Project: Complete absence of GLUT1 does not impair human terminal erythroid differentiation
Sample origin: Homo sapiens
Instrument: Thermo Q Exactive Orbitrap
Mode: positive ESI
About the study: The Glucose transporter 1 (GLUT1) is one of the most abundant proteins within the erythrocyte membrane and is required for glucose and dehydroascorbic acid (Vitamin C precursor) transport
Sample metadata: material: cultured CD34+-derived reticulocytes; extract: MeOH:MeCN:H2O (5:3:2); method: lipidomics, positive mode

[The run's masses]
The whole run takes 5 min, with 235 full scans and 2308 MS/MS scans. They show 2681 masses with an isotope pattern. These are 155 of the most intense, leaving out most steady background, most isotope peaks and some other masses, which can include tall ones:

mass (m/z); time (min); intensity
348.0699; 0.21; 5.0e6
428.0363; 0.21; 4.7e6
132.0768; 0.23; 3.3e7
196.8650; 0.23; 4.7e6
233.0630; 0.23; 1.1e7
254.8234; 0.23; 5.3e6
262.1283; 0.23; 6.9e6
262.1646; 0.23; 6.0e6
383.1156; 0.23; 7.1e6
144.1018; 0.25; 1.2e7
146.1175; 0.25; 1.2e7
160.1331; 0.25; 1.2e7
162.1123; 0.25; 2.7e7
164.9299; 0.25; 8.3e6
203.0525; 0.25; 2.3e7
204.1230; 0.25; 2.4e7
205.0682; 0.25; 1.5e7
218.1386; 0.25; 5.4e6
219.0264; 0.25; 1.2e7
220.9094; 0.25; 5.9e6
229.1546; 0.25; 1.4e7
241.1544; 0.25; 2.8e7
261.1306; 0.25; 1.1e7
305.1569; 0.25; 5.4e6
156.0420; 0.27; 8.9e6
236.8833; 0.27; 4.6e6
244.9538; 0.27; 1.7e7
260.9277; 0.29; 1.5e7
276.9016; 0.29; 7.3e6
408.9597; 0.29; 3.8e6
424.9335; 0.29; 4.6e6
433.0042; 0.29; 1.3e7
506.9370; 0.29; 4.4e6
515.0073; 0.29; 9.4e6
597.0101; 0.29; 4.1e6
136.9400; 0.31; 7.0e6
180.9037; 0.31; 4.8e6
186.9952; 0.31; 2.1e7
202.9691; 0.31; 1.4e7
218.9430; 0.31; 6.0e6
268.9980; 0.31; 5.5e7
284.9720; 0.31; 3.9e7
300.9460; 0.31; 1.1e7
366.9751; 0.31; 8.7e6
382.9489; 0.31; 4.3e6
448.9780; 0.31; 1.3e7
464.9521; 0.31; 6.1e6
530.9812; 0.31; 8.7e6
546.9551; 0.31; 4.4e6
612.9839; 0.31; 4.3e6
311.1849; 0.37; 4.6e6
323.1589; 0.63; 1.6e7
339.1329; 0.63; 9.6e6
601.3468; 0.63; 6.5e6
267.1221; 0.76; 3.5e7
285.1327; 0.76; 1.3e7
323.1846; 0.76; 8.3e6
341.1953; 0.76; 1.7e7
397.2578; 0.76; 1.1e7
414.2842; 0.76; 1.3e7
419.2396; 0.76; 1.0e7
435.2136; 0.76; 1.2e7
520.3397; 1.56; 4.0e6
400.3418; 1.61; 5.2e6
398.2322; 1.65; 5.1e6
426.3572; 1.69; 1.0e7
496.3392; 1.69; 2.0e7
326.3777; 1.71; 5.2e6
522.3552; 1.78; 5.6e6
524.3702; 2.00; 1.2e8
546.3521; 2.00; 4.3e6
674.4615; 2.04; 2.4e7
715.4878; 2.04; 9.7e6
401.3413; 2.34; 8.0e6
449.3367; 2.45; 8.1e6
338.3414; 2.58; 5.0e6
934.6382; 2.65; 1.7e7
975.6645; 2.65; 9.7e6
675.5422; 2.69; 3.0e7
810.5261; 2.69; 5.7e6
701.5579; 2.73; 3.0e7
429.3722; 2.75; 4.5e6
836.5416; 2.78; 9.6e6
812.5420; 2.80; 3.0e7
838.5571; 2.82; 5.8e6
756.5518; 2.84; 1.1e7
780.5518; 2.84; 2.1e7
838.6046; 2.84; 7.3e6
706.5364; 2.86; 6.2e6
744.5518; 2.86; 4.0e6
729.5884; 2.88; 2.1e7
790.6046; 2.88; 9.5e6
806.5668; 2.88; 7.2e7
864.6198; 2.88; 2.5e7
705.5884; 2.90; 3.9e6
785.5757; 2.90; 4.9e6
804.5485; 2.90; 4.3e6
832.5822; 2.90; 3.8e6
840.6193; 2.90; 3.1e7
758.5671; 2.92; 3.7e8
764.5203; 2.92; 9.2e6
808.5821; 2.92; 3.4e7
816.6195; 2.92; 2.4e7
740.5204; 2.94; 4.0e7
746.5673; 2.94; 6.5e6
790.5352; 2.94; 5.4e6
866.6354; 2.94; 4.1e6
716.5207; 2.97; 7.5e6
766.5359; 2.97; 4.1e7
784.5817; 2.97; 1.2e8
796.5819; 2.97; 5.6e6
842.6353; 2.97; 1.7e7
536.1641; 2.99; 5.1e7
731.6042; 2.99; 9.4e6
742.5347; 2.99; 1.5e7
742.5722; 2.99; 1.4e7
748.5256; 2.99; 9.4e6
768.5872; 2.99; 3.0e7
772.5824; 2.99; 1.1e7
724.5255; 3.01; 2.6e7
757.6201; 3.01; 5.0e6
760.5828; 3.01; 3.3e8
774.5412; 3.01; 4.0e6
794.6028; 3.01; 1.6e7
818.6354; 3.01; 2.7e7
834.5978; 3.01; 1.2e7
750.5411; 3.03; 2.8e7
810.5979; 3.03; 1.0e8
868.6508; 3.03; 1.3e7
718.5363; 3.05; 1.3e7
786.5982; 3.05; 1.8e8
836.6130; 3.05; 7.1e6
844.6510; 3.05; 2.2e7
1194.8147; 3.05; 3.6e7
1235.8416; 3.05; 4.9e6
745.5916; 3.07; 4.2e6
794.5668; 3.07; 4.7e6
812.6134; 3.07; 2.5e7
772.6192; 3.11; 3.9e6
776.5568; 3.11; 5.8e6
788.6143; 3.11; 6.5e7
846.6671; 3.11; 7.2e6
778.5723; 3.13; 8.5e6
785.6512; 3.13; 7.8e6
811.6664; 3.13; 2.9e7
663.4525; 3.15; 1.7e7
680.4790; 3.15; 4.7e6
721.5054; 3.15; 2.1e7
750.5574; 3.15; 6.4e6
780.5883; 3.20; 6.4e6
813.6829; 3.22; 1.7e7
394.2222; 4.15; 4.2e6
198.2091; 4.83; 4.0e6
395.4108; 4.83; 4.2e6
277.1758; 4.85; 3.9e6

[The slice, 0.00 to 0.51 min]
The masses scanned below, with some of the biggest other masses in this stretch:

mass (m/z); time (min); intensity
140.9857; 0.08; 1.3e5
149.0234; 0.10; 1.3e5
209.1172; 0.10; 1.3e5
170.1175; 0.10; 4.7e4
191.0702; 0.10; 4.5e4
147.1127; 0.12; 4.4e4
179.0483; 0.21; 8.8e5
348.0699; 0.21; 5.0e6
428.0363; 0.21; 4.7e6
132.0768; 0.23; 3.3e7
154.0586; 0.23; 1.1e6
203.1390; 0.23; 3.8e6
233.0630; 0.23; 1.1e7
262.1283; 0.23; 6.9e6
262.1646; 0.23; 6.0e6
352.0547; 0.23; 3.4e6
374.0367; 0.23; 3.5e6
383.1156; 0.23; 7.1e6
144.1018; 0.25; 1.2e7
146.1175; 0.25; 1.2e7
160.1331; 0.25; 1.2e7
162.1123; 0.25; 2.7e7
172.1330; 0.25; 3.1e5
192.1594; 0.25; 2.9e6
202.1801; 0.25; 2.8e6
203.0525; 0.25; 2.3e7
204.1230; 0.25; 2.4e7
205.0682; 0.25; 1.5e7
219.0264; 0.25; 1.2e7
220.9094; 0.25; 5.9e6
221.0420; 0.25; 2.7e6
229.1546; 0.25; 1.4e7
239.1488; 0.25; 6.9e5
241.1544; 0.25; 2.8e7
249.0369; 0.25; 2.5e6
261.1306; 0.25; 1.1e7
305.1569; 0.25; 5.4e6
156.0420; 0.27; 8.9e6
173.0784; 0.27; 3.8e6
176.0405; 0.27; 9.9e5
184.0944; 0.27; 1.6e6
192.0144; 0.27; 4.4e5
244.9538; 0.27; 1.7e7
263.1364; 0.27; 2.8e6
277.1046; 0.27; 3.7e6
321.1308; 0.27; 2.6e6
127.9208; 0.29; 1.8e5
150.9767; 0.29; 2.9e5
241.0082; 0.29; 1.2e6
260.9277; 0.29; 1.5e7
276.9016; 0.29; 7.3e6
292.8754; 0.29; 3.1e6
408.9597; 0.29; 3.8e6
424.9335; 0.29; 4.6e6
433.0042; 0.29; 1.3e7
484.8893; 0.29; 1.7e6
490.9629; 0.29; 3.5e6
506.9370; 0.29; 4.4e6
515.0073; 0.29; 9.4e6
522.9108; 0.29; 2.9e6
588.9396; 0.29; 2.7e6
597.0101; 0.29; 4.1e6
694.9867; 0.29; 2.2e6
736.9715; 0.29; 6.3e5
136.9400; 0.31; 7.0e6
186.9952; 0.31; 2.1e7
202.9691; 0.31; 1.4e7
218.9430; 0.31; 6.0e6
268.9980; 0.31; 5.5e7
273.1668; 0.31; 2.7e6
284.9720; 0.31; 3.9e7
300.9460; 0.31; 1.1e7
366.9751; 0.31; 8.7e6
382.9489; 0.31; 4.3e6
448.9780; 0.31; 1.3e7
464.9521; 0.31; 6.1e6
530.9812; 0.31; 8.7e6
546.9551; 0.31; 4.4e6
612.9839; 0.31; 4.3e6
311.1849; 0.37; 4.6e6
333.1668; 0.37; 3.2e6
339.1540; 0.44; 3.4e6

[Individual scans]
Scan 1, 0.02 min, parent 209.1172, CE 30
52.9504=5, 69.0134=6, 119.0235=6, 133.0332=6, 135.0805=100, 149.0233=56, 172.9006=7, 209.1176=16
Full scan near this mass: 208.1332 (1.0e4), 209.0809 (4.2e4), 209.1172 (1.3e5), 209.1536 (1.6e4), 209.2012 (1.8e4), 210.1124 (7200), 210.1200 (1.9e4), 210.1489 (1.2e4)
Composition C12H17O3+; not identified further. May be an in-source fragment. (p = 0.91).
Fragment ions:
- 135.0805 = C9H11O+ loss of C3H6O2
- 209.1176 = precursor

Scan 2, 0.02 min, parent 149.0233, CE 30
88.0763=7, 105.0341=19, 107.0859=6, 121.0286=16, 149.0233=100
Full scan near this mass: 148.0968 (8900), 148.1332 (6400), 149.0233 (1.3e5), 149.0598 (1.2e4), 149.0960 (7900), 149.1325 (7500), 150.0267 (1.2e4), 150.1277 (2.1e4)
Composition C8H5O3+; not identified further. (p = 0.99).
Fragment ions:
- 105.0341 = C7H5O+ loss of CO2
- 121.0286 = C7H5O2+ loss of CO
- 149.0233 = precursor

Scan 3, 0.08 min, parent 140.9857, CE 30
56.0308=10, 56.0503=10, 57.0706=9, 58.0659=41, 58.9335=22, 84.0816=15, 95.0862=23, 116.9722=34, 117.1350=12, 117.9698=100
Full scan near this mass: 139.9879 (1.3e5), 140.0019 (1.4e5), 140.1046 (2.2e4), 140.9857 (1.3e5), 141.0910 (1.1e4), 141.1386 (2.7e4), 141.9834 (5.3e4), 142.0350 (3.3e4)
Formula: undetermined. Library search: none.

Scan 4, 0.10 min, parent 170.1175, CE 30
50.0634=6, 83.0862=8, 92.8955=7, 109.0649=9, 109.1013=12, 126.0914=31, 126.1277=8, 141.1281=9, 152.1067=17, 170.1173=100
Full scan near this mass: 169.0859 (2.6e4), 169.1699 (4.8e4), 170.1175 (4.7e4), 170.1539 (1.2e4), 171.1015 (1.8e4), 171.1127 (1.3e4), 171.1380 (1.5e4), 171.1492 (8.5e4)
Composition C9H16NO2+; not identified further. (p = 0.99).
Fragment ions:
- 83.0862 = C6H11+ loss of C3H5NO2
- 109.0649 = C7H9O+ loss of C2H7NO
- 109.1013 = C8H13+ loss of CH3NO2
- 126.0914 = C7H12NO+ loss of C2H4O
- 126.1277 = C8H16N+ loss of CO2
- 152.1067 = C9H14NO+ loss of H2O
- 170.1173 = precursor

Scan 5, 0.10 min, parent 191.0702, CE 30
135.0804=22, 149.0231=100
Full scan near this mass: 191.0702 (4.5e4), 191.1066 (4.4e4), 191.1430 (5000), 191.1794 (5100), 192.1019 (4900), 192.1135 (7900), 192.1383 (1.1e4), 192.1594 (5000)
Composition C11H11O3+; not identified further. (p = 0.99).
Structure candidates for C11H12O4 [M+H-H2O]+, most likely first:
- 2-propoxycarbonylbenzoic acid, CCCOC(=O)c1ccccc1C(=O)O 23%
- not listed 77%
Fragment ions:
- 135.0804 = C9H11O+ loss of C2O2
- 149.0231 = C8H5O3+ loss of C3H6

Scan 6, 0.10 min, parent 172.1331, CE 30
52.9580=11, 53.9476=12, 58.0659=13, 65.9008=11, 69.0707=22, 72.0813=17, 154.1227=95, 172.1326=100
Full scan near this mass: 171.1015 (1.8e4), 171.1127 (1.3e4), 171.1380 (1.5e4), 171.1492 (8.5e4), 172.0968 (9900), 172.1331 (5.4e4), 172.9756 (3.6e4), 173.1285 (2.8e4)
Composition C9H18NO2+; not identified further. (p = 0.99).
Fragment ions:
- 58.0659 = C3H8N+
- 69.0707 = C5H9+
- 72.0813 = C4H10N+
- 154.1227 = C9H16NO+ loss of H2O
- 172.1326 = precursor

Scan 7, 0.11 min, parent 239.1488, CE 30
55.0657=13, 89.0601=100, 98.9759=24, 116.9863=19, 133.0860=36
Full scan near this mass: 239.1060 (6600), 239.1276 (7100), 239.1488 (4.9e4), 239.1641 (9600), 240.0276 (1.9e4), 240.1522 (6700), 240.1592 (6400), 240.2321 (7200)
Tentatively pentaethylene glycol, OCCOCCOCCOCCOCCO (C10H22O6, [M+H]+). (p = 0.68).
Structure candidates for C10H22O6 [M+H]+, most likely first:
- pentaethylene glycol, OCCOCCOCCOCCOCCO 68%
- not listed 32%
Fragment ions:
- 89.0601 = C4H9O2+
- 133.0860 = C6H13O3+

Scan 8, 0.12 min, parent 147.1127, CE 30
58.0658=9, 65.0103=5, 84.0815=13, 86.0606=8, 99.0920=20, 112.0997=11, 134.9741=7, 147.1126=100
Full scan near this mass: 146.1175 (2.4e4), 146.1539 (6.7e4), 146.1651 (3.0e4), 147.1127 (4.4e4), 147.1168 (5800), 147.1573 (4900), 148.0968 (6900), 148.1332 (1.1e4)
Composition C6H15N2O2+; not identified further. (p = 1.00).
Fragment ions:
- 58.0658 = C3H8N+ loss of C3H7NO2
- 84.0815 = C5H10N+ loss of CH5NO2
- 86.0606 = C4H8NO+ loss of C2H7NO
- 99.0920 = C5H11N2+ loss of CH4O2
- 147.1126 = precursor

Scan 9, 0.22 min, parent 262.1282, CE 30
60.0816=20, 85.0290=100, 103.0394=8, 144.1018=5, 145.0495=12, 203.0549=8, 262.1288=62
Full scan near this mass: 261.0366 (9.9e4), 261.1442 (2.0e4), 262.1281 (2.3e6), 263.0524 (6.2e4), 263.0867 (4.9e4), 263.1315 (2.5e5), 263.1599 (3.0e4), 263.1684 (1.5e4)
Lipid CAR 4:1;O2 (C11H19NO6, [M+H]+), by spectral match.
Fragment ions:
- 60.0816 = C3H10N+
- 85.0290 = C4H5O2+
- 103.0394 = C4H7O3+
- 144.1018 = C7H14NO2+
- 203.0549 = C8H11O6+ loss of C3H9N
- 262.1288 = precursor

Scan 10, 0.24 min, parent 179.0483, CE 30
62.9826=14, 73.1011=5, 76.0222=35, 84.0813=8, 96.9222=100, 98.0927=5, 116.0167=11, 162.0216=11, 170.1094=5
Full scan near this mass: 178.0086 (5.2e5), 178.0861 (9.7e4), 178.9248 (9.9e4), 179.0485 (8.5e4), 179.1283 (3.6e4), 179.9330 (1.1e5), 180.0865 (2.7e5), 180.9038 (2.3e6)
Best ion formula, uncertain: C5H11N2O3S+. Some main peaks are unassigned, so the spectrum may be mixed. The spectrum may be mixed.

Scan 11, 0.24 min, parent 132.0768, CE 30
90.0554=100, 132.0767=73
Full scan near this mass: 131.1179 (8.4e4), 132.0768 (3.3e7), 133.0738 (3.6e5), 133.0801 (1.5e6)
Composition C4H10N3O2+; not identified further. (p = 1.00). Class: Carboxylic acids and derivatives.
Fragment ions:
- 90.0554 = C3H8NO2+ loss of CH2N2
- 132.0767 = precursor

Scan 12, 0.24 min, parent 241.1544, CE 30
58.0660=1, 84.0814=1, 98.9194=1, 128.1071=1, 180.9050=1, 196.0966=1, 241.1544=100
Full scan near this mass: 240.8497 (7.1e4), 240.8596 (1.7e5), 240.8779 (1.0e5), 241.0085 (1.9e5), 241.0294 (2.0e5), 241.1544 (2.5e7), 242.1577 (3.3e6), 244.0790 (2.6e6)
Composition C12H21N2O3+; not identified further. (p = 1.00).
Fragment ions:
- 58.0660 = C3H8N+
- 84.0814 = C5H10N+
- 128.1071 = C7H14NO+
- 196.0966 = C10H14NO3+ loss of C2H7N
- 241.1544 = precursor

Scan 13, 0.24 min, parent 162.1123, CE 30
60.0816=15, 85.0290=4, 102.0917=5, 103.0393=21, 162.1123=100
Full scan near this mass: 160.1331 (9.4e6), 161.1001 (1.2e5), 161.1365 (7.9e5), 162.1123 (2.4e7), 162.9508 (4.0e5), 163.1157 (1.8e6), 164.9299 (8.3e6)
Composition C7H16NO3+; not identified further. (p = 1.00).
Fragment ions:
- 60.0816 = C3H10N+
- 85.0290 = C4H5O2+
- 102.0917 = C5H12NO+ loss of C2H4O2
- 103.0393 = C4H7O3+ loss of C3H9N
- 162.1123 = precursor

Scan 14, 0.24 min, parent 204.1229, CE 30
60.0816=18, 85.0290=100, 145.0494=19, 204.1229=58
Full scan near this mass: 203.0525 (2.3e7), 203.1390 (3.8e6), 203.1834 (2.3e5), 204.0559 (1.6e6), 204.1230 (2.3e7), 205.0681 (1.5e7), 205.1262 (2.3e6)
Composition C9H18NO4+; not identified further. (p = 1.00).
Fragment ions:
- 60.0816 = C3H10N+
- 85.0290 = C4H5O2+
- 145.0494 = C6H9O4+ loss of C3H9N
- 204.1229 = precursor

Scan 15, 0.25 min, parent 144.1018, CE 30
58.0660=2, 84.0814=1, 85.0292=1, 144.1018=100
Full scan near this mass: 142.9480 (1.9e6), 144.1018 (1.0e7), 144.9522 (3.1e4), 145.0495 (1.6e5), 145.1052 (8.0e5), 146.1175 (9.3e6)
Composition C7H14NO2+; not identified further. (p = 0.99).
Fragment ions:
- 58.0660 = C3H8N+ loss of C4H6O2
- 84.0814 = C5H10N+ loss of C2H4O2
- 85.0292 = C4H5O2+ loss of C3H9N
- 144.1018 = precursor

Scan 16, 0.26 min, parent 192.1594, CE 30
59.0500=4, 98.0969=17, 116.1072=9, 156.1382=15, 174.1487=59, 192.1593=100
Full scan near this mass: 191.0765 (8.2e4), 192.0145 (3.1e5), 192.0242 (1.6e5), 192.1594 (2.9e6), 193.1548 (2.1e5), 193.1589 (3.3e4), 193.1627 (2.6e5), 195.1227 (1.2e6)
Triisopropanolamine, C9H21NO3, [M+H]+, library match (level 2). SMILES CC(O)CN(CC(C)O)CC(C)O.
Fragment ions:
- 59.0500 = C3H7O+
- 98.0969 = C6H12N+
- 116.1072 = C6H14NO+ loss of C3H8O2
- 156.1382 = C9H18NO+ loss of 2 H2O
- 174.1487 = C9H20NO2+ loss of H2O
- 192.1593 = precursor

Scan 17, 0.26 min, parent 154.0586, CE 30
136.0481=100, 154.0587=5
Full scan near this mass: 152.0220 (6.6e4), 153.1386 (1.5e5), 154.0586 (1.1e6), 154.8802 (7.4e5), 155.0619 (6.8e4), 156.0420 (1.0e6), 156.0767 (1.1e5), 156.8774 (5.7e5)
Ion C4H9N3NaO2+, likely [M+Na]+ of C4H9N3O2; structure open. (p = 0.71).
Structure candidates for C4H9N3O2 [M+Na]+, most likely first:
- Creatine, CN(CC(=O)O)C(=N)N 36%
- 3-Guanidinopropionic acid, NC(N)=NCCC(=O)O 6%
- 3-(hydrazinylmethylideneamino)propanoic acid, NN=CNCCC(=O)O 4%
- not listed 54%
Fragment ions:
- 136.0481 = C4H7N3NaO+ loss of H2O
- 154.0587 = precursor

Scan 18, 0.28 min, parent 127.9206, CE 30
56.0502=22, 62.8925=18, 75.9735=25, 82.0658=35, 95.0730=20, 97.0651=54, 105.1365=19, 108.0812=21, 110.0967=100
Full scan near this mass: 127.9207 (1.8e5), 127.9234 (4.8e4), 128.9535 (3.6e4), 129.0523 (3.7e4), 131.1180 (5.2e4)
Formula: undetermined. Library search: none.

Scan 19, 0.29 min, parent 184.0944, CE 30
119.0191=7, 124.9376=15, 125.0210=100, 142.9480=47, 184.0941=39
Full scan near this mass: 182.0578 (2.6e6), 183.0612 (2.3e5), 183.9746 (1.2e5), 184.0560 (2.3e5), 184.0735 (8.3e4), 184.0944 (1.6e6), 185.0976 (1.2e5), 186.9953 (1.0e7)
Ion C7H15NNaO3+, likely [M+Na]+ of C7H15NO3; structure open. Another ion of the same compound would help confirm this. (p = 0.78).
Fragment ions:
- 125.0210 = C4H6NaO3+ loss of C3H9N
- 184.0941 = precursor

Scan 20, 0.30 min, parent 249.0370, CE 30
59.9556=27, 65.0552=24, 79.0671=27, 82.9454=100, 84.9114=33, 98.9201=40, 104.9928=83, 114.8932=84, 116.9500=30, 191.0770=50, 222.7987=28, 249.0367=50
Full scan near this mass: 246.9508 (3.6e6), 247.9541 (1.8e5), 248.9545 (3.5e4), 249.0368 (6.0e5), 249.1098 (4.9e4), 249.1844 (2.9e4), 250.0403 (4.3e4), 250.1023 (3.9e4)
Reads as inorganic or metal-containing ion. (p = 0.65)

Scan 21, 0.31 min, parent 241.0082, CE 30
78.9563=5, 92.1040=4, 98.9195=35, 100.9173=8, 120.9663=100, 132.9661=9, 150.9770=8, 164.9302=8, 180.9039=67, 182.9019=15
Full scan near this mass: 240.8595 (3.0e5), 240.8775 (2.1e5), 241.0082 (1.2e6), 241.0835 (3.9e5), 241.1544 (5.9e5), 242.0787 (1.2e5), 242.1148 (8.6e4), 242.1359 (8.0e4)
Reads as inorganic or metal-containing ion. (p = 0.80) The spectrum may be mixed.

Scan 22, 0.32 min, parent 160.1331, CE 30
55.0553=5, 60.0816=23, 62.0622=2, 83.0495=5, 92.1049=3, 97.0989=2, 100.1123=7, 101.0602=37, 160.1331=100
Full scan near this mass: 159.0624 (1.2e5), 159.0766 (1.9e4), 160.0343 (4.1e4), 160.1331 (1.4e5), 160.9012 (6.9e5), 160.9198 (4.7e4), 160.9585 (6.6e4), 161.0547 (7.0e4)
Composition C8H18NO2+; not identified further. (p = 1.00).
Fragment ions:
- 55.0553 = C4H7+
- 60.0816 = C3H10N+
- 83.0495 = C5H7O+
- 100.1123 = C6H14N+ loss of C2H4O2
- 101.0602 = C5H9O2+ loss of C3H9N
- 160.1331 = precursor

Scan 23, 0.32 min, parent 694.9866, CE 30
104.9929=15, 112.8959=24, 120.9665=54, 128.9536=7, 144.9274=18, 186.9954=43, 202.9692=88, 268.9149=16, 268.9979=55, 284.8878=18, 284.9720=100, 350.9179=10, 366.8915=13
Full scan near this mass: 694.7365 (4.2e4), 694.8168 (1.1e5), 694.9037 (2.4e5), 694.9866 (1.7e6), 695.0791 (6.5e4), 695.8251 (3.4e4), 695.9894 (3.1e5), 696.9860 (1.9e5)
Reads as inorganic or metal-containing ion. (p = 0.80)

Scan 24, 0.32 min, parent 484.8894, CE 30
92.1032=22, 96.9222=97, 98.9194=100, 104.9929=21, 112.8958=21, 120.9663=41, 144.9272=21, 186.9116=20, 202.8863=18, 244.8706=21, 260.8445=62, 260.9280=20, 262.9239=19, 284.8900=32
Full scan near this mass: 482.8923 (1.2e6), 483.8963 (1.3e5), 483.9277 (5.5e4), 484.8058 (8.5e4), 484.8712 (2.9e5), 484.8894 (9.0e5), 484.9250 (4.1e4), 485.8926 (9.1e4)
Reads as inorganic or metal-containing ion. (p = 0.80)

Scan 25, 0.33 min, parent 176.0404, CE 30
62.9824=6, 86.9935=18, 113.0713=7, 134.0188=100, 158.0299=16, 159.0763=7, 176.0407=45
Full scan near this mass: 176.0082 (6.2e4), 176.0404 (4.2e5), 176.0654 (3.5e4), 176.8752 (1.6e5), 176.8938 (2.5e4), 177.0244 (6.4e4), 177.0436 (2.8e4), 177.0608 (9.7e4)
Losses from the precursor: H2O to 158.0299. Formula: undetermined. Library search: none.

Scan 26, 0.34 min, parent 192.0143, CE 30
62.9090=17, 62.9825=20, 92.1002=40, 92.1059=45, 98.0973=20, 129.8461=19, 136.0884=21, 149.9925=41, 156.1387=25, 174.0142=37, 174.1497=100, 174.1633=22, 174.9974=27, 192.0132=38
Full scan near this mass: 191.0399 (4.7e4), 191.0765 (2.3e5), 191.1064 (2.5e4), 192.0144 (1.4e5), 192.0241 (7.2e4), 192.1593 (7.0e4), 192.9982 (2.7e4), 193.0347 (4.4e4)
Formula: undetermined. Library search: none. The spectrum may be mixed.

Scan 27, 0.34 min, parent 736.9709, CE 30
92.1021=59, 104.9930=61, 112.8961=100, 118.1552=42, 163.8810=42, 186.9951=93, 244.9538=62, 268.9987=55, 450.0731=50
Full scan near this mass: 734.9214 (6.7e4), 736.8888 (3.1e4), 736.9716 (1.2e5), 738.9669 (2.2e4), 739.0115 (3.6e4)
Reads as salt cluster ion (C16H24O16ClNa10+). This scan alone may not settle the call. (p = 0.78)

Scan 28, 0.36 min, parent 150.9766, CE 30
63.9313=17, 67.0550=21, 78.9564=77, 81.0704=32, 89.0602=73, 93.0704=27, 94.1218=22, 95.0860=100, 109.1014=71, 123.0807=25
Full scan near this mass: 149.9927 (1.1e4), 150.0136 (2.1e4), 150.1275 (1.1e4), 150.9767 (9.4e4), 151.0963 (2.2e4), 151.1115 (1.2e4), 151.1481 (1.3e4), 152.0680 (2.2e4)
Formula: undetermined. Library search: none.

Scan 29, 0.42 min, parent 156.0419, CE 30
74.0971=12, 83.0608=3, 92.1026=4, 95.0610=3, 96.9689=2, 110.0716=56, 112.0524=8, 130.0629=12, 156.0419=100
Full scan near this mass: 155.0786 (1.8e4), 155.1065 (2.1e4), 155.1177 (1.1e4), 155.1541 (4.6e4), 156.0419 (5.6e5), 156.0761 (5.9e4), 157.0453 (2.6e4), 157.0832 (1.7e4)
Best ion formula, uncertain: C3H11NO4P+. The call may need more than this one scan.

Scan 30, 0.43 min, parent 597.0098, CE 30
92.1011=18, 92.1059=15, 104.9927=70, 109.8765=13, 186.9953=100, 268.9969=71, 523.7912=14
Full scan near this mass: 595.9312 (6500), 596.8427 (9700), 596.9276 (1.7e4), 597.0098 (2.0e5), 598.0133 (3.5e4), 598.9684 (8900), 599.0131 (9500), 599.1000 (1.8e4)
Reads as salt cluster ion (C14H21O14Na8+). (p = 0.92)

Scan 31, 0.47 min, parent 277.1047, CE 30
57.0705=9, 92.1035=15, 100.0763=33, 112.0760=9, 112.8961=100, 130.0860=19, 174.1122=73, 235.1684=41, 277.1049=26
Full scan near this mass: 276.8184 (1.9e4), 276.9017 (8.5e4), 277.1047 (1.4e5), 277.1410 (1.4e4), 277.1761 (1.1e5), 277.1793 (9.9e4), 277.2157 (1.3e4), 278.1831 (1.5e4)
This mass peaks at the same time as that of scan 7, and together they fit one molecule, C10H22O6, as [M+H]+ there and [M+K]+ here. Without that clue: Best ion formula, uncertain: C13H18NaO5+. Another ion of the same compound would help confirm this. Some main peaks are unassigned, so the spectrum may be mixed. The spectrum may be mixed.

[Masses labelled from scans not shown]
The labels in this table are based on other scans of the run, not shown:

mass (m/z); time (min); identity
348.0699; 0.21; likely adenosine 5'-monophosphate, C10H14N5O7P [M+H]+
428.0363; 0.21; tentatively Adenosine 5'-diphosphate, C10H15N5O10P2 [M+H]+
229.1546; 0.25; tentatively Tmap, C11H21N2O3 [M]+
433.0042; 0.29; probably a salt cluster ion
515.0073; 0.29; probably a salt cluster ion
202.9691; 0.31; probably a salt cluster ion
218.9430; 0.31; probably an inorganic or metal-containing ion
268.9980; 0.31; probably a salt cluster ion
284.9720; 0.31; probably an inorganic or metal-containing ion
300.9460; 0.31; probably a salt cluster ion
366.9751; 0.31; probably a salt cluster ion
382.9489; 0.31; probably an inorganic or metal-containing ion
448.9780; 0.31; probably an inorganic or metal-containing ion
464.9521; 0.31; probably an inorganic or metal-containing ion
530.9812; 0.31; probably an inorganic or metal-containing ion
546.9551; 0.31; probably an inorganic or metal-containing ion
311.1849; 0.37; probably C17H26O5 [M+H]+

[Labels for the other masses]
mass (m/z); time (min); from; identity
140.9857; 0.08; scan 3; not assigned
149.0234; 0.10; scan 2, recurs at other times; C8H5O3+ (perhaps background, or a peak's tail)
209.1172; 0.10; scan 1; C12H17O3+
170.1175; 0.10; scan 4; C9H16NO2+
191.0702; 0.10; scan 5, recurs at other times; C11H11O3+ (perhaps background, or a peak's tail)
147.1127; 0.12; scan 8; C6H15N2O2+
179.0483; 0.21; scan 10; tentatively C5H11N2O3S+ (the spectrum may be mixed)
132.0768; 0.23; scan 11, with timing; probably [M+H]+ of the molecule that gives 154.0586 (C4H9N3O2)
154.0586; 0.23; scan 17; probably C4H9N3O2 [M+Na]+
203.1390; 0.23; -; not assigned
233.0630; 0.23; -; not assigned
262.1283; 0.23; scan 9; putatively CAR 4:1;O2, C11H19NO6 [M+H]+
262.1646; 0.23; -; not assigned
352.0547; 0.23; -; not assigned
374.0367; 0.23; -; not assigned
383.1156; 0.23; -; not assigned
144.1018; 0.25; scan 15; C7H14NO2+
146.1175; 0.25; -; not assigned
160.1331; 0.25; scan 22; C8H18NO2+
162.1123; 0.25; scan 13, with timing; probably [M+H]+ of the molecule that gives 184.0944 (C7H15NO3)
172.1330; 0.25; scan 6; C9H18NO2+
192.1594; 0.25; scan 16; putatively Triisopropanolamine, C9H21NO3 [M+H]+, usually a lab contaminant
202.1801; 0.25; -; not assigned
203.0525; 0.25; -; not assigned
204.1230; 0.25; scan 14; C9H18NO4+
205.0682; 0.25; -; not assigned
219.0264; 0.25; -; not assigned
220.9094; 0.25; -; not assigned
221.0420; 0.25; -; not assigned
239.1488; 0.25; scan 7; tentatively pentaethylene glycol, C10H22O6 [M+H]+, usually a lab contaminant
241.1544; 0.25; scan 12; C12H21N2O3+
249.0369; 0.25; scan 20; probably an inorganic or metal-containing ion
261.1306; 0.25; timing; probably [M+Na]+ of the molecule that gives 239.1488 (tentatively pentaethylene glycol), usually a lab contaminant
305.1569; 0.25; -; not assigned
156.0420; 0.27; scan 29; tentatively C3H11NO4P+
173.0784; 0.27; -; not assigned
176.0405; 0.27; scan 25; not assigned
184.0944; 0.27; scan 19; probably C7H15NO3 [M+Na]+
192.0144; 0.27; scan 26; not assigned
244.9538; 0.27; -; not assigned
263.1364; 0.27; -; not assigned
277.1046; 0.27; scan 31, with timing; tentatively C13H18NaO5+ (the spectrum may be mixed), though it may just be [M+K]+ of the molecule that gives 239.1488 (tentatively pentaethylene glycol), usually a lab contaminant
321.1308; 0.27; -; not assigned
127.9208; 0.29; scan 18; not assigned
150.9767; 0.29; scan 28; not assigned
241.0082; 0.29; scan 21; probably an inorganic or metal-containing ion
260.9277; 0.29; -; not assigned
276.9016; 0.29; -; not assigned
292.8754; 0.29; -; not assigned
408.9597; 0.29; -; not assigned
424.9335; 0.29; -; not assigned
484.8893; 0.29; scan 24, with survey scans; probably an isotope peak of 482.8925
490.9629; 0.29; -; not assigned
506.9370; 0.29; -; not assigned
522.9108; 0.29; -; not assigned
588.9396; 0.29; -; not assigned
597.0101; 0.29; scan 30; probably a salt cluster ion
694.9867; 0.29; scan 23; probably an inorganic or metal-containing ion
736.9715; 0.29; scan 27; probably a salt cluster ion
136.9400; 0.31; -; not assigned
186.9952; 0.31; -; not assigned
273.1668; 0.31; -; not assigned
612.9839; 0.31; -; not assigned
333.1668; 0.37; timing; probably [M+Na]+ of the molecule that gives 311.1849 (C17H26O5)
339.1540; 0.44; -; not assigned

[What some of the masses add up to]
- At 0.23 min, 2 masses probably come from one molecule, C4H9N3O2: 154.0586 [M+Na]+ and 132.0768 [M+H]+.
- At 0.25 min, 2 masses probably come from one molecule, tentatively pentaethylene glycol (C10H22O6), usually a lab contaminant: 239.1488 [M+H]+ and 261.1306 [M+Na]+.
- At 0.27 min, 2 masses probably come from one molecule, C7H15NO3: 184.0944 [M+Na]+ and 162.1123 [M+H]+.
- At 0.37 min, 2 masses probably come from one molecule, C17H26O5: 311.1849 [M+H]+ and 333.1668 [M+Na]+.